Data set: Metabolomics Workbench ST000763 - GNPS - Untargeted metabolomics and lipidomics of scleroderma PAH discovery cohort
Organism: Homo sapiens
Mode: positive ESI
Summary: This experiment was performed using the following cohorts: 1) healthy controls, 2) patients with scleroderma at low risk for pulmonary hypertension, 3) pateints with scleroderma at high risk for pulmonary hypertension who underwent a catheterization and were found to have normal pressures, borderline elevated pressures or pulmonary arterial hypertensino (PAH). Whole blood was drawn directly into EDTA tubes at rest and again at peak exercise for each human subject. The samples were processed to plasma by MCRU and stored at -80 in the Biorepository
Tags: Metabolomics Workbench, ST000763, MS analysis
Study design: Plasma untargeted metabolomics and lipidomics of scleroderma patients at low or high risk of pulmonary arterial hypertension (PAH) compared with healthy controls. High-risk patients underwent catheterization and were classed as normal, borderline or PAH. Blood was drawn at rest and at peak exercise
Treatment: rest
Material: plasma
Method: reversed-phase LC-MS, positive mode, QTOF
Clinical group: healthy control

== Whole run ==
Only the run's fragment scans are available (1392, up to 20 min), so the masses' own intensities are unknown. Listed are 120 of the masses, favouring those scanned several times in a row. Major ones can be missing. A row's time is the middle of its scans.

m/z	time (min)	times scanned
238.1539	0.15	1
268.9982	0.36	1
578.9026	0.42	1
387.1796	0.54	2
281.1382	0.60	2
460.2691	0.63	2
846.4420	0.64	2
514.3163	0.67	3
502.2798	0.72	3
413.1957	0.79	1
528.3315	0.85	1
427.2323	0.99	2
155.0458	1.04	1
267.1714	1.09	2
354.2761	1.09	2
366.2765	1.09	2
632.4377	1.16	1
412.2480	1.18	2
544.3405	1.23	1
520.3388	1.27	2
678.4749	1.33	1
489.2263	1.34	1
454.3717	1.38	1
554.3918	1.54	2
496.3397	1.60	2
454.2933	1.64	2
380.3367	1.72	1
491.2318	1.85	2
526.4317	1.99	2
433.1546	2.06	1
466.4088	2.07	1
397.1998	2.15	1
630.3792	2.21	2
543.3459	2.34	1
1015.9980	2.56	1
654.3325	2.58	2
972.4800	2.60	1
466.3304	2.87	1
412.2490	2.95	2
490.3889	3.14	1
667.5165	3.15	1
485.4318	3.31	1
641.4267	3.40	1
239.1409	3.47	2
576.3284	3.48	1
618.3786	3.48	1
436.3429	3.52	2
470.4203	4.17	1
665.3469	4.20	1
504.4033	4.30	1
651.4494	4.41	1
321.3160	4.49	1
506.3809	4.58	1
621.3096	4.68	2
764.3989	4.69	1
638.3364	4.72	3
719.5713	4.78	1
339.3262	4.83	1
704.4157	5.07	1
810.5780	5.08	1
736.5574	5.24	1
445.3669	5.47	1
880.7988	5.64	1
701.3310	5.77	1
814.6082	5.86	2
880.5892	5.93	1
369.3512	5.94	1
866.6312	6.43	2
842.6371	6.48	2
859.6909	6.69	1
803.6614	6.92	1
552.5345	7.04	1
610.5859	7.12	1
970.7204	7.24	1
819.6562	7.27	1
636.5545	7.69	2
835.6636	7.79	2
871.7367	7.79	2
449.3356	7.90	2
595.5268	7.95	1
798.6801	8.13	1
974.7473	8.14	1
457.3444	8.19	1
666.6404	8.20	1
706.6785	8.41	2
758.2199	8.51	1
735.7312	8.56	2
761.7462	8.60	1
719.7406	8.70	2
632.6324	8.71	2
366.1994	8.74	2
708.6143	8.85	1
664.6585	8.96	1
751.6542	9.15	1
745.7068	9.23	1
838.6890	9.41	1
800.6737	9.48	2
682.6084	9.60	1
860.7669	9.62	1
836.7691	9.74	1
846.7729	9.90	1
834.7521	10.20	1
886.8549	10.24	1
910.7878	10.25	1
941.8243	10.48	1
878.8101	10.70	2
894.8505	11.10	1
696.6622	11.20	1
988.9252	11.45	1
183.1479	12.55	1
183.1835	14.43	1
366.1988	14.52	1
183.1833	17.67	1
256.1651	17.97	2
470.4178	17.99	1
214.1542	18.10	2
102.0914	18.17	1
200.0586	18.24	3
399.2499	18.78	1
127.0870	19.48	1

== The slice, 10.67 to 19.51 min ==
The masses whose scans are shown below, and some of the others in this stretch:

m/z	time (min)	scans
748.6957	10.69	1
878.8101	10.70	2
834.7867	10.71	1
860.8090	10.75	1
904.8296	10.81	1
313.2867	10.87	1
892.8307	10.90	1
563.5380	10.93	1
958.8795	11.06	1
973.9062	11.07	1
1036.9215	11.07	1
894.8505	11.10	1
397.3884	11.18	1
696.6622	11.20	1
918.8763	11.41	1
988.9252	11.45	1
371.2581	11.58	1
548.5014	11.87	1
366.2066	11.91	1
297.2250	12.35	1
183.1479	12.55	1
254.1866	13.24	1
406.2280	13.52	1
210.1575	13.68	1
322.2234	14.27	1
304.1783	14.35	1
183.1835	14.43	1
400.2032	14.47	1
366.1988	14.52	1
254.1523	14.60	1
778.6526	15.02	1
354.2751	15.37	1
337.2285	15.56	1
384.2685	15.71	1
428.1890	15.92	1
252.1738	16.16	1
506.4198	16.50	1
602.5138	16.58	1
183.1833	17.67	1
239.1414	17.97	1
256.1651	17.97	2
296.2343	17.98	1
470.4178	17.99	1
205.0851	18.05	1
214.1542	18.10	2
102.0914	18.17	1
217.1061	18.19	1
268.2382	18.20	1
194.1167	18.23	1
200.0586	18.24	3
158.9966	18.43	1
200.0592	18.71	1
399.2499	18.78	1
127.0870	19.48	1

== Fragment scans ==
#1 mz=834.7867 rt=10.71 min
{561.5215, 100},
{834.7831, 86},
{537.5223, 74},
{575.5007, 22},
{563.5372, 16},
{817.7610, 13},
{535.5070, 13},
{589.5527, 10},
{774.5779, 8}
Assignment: Level 3: C53H100O5 | [M+NH4]+ | TG O-50:2 or isomer. Sum composition; the individual chains are not resolved. Class: ether triacylglycerol.
Peak assignments: 535.5070 C35H67O3+ | 537.5223 C35H69O3+ | 561.5215 C37H69O3+ | 834.7831 C53H104NO5+ precursor

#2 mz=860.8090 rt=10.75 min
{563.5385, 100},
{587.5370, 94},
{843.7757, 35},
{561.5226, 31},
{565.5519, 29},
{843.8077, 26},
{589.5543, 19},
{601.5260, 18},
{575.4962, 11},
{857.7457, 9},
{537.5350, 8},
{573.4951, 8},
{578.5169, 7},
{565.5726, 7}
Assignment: The ion is C55H106NO5+. Estimated probability 0.99. Likely class: Glycerolipids.
Peak assignments: 561.5226 C37H69O3+ | 563.5385 C37H71O3+ | 565.5519 C37H73O3+ | 578.5169 C36H68NO4+ | 587.5370 C39H71O3+ | 589.5543 C39H73O3+ | 843.7757 C55H103O5+ | 843.8077 C55H105NO4+•

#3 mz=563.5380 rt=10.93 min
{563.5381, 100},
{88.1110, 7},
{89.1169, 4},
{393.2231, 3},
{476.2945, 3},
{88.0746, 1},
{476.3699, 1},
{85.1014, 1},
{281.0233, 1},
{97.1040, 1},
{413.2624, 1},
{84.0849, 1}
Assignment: Fragments with one fitting formula: 88.1110 C5H14N+, 88.0746 C4H10NO+, 85.1014 C6H13+. No confident formula. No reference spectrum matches.

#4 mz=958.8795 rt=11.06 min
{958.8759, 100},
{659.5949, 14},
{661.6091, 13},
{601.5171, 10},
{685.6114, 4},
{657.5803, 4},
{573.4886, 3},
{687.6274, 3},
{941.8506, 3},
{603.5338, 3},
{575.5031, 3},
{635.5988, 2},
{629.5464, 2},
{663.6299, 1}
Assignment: The ion is C61H116NO6+. Estimated probability 1.00. Likely class: Glycerolipids.
Peak assignments: 573.4886 C37H65O4+ | 575.5031 C37H67O4+ | 601.5171 C39H69O4+ | 603.5338 C39H71O4+ | 629.5464 C41H73O4+ | 635.5988 C41H79O4+ | 657.5803 C43H77O4+ | 659.5949 C43H79O4+ | 661.6091 C43H81O4+ | 663.6299 C43H83O4+ | 685.6114 C45H81O4+ | 687.6274 C45H83O4+ | 941.8506 C61H113O6+ | 958.8759 C61H116NO6+ precursor

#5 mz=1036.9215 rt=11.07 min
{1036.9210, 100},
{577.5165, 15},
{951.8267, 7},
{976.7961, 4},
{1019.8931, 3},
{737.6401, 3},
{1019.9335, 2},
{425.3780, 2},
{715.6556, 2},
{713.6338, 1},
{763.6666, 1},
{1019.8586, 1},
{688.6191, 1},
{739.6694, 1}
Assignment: The ion is C67H122NO6+. Estimated probability 0.92. Likely class: Glycerolipids.
Peak assignments: 425.3780 C30H49O+ | 577.5165 C37H69O4+ | 688.6191 C44H82NO4+ | 715.6556 C47H87O4+ | 737.6401 C49H85O4+ | 951.8267 C61H109NO6+• | 1019.8931 C67H119O6+ | 1036.9210 C67H122NO6+ precursor

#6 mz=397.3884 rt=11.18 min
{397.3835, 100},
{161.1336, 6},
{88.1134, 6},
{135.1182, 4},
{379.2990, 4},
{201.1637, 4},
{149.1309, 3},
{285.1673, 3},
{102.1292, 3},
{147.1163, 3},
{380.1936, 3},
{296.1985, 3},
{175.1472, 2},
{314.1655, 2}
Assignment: Fragments with one fitting formula: 161.1336 C12H17+. No confident formula. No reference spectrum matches.

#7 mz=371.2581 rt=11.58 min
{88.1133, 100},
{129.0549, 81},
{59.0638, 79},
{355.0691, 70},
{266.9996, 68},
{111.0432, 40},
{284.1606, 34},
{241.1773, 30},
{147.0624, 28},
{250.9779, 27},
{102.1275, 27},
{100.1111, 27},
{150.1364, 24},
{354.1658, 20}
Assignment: Fragments with one fitting formula: 102.1275 C6H16N+, 100.1111 C6H14N+, 88.1133 C5H14N+. No confident formula. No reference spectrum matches.

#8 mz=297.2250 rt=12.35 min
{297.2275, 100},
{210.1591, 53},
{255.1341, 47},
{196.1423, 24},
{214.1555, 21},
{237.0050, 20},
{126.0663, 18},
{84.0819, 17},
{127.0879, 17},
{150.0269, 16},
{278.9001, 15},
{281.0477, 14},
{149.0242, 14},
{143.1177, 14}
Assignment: Fragments with one fitting formula: 84.0819 C5H10N+. Possible markers: 84.0819 (lysine or pipecolate immonium). No confident formula. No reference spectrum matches.

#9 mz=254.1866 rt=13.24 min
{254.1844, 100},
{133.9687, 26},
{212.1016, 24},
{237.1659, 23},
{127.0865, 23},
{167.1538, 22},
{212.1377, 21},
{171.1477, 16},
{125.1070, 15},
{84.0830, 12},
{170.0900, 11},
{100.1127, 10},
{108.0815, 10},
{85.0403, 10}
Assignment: Fragments with one fitting formula: 125.1070 C7H13N2+, 108.0815 C7H10N+, 100.1127 C6H14N+, 85.0403 C3H5N2O+. No confident formula. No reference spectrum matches.

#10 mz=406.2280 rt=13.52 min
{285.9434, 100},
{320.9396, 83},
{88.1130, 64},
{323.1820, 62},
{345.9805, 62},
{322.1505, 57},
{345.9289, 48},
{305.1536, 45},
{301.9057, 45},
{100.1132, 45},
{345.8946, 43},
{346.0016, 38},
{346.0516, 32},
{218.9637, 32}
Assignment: Fragments with one fitting formula: 100.1132 C6H14N+, 88.1130 C5H14N+. No confident formula. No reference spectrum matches.

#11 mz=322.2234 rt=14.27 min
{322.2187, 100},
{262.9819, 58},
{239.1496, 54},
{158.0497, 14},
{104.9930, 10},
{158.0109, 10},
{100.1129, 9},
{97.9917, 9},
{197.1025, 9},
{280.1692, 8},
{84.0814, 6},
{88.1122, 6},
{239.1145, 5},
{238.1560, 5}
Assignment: Fragments with one fitting formula: 100.1129 C6H14N+, 88.1122 C5H14N+, 84.0814 C5H10N+. No confident formula. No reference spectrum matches.

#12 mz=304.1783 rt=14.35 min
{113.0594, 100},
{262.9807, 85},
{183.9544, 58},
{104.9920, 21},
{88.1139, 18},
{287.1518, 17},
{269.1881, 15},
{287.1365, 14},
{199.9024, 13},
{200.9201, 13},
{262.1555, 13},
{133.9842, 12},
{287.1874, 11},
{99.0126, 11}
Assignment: Neutral losses: NH3 to 287.1518. No confident formula. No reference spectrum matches.

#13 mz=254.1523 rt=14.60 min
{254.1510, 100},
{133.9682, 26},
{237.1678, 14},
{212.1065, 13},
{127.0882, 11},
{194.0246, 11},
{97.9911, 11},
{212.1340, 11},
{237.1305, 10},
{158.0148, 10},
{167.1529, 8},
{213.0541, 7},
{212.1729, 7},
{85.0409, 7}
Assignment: Neutral losses: C3H6 to 212.1065. Fragments with one fitting formula: 85.0409 C3H5N2O+. No confident formula. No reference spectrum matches.

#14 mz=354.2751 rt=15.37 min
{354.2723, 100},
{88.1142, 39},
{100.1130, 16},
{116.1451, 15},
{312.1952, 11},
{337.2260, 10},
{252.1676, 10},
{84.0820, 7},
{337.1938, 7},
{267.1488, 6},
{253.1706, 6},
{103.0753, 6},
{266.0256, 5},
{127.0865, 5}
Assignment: Fragments with one fitting formula: 100.1130 C6H14N+, 84.0820 C5H10N+. Possible markers: 84.0820 (lysine or pipecolate immonium). No confident formula. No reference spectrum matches.

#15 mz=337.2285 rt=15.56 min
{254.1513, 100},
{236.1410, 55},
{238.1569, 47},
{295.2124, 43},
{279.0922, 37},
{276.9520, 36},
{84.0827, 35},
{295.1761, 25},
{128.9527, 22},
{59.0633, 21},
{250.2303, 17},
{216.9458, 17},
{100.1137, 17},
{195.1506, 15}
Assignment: No confident formula. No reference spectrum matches.

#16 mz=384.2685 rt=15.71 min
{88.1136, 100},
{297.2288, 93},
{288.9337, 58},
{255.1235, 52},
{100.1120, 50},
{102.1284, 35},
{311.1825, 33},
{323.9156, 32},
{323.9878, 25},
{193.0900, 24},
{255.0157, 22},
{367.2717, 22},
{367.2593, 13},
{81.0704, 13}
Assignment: Fragments with one fitting formula: 102.1284 C6H16N+, 100.1120 C6H14N+, 81.0704 C6H9+. No confident formula. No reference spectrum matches.

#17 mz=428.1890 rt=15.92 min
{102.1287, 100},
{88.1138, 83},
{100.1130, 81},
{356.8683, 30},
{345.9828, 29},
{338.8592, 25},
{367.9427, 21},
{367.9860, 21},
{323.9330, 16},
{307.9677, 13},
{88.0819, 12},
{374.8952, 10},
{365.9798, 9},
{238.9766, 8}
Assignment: Fragments with one fitting formula: 102.1287 C6H16N+, 100.1130 C6H14N+. No confident formula. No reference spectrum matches.

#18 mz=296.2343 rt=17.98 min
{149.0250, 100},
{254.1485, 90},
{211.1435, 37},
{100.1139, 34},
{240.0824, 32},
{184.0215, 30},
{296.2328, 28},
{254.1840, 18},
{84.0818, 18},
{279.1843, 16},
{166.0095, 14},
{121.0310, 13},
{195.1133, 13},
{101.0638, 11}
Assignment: Fragments with one fitting formula: 84.0818 C5H10N+. Possible markers: 84.0818 (lysine or pipecolate immonium). No confident formula. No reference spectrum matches.

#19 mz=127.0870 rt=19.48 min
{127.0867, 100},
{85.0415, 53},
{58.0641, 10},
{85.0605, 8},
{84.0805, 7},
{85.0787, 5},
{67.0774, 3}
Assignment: Neutral losses: C3H6 to 85.0415, HNCO to 84.0805. Fragments with one fitting formula: 84.0805 C5H10N+, 58.0641 C3H8N+. No confident formula. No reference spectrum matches.

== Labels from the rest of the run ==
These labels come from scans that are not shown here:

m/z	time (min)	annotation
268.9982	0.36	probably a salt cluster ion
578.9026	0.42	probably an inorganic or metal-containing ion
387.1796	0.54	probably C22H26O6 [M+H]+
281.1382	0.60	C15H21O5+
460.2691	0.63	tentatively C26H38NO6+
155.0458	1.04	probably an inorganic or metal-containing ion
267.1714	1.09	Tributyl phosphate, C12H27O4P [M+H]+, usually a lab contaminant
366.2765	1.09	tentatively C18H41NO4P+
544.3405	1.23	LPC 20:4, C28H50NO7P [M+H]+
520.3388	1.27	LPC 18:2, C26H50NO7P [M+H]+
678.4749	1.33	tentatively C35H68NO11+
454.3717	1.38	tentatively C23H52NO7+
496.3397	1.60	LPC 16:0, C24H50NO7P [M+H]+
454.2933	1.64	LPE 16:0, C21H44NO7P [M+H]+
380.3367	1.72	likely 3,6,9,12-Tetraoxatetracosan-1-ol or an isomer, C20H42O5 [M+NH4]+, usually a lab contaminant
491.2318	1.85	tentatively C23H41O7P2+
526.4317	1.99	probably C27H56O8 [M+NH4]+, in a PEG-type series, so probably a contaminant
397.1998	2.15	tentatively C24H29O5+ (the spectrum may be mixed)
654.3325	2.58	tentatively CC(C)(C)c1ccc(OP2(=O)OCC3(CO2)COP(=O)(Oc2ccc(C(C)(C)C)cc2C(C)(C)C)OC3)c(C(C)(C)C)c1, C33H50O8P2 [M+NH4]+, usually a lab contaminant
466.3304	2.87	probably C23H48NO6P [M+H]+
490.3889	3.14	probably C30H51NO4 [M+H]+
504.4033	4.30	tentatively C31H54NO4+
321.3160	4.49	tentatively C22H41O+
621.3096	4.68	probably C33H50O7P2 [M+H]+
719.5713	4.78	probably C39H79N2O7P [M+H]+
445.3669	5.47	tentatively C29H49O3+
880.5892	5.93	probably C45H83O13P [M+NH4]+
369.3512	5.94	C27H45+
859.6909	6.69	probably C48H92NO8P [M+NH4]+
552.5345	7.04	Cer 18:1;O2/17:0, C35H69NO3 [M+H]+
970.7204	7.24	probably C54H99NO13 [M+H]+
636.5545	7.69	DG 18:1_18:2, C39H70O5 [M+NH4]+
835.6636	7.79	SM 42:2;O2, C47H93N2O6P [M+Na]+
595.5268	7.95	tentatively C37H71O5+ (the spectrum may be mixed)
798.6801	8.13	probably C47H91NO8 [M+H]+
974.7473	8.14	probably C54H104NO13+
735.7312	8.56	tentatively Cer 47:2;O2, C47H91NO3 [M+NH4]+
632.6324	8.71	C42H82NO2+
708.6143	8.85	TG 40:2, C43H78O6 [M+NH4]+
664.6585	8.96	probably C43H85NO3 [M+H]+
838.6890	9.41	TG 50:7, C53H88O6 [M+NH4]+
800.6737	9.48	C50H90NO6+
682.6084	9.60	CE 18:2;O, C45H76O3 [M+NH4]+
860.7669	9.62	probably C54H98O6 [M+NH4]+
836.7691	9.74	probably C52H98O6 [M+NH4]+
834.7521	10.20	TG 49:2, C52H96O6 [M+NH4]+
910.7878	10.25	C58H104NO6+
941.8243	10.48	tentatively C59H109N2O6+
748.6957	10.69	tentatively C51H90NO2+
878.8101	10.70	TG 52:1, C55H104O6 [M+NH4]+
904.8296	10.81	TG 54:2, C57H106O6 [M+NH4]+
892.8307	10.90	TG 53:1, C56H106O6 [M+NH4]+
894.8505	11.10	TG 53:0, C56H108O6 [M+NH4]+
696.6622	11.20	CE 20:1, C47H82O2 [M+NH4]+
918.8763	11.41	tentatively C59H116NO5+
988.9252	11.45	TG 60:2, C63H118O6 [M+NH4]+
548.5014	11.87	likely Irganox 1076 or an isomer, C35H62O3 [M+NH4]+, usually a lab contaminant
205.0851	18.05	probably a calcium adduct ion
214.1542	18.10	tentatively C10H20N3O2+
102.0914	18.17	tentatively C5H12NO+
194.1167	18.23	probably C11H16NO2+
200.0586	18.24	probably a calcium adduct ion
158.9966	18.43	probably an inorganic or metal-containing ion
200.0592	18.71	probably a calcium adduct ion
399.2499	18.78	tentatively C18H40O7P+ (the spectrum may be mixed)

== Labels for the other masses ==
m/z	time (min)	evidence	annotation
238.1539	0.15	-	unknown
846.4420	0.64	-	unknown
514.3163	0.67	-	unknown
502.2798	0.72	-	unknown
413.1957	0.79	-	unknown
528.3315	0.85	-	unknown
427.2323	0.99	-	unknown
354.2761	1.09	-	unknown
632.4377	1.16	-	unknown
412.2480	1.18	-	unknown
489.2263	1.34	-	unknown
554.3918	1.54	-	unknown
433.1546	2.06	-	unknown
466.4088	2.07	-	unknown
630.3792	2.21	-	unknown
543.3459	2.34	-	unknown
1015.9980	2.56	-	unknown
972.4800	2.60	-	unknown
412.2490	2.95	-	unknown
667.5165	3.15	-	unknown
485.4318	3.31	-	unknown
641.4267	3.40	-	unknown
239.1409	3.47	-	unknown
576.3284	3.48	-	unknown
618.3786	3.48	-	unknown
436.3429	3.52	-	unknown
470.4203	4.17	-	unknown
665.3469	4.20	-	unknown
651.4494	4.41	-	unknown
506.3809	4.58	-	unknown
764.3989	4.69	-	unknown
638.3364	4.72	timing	probably [M+NH4]+ of the molecule that gives 621.3096 (C33H50O7P2)
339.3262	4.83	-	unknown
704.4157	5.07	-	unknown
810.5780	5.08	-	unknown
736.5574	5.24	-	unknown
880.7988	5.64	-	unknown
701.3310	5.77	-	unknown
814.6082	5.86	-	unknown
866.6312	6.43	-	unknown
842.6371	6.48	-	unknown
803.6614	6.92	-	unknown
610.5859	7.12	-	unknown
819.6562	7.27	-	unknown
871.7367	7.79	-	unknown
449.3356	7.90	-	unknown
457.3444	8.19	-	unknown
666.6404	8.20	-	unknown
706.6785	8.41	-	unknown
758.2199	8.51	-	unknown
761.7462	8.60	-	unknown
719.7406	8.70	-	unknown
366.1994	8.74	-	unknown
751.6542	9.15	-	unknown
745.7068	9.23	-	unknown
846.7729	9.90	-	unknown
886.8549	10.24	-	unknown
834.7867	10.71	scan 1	tentatively TG O-50:2 or an isomer, C53H100O5 [M+NH4]+
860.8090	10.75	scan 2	C55H106NO5+
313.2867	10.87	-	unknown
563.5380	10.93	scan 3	unknown
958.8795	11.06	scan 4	C61H116NO6+
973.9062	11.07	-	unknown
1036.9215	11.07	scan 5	C67H122NO6+
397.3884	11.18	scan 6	unknown
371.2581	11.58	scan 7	unknown
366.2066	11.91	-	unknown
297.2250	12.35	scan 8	unknown
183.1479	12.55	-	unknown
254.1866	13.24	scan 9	unknown
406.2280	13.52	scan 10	unknown
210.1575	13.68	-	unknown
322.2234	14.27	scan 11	unknown
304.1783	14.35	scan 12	unknown
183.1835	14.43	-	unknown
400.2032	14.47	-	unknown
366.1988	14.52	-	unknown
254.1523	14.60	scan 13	unknown
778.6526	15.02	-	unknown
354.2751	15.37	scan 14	unknown
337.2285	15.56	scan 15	unknown
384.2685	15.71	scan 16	unknown
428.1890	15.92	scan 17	unknown
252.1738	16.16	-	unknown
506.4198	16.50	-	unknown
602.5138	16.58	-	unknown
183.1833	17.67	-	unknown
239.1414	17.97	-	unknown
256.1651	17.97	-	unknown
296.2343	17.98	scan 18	unknown
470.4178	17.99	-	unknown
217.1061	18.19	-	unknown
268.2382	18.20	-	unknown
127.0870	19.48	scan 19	unknown

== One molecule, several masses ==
- At 4.68 min, 2 masses probably come from one molecule, C33H50O7P2: 621.3096 [M+H]+ and 638.3364 [M+NH4]+.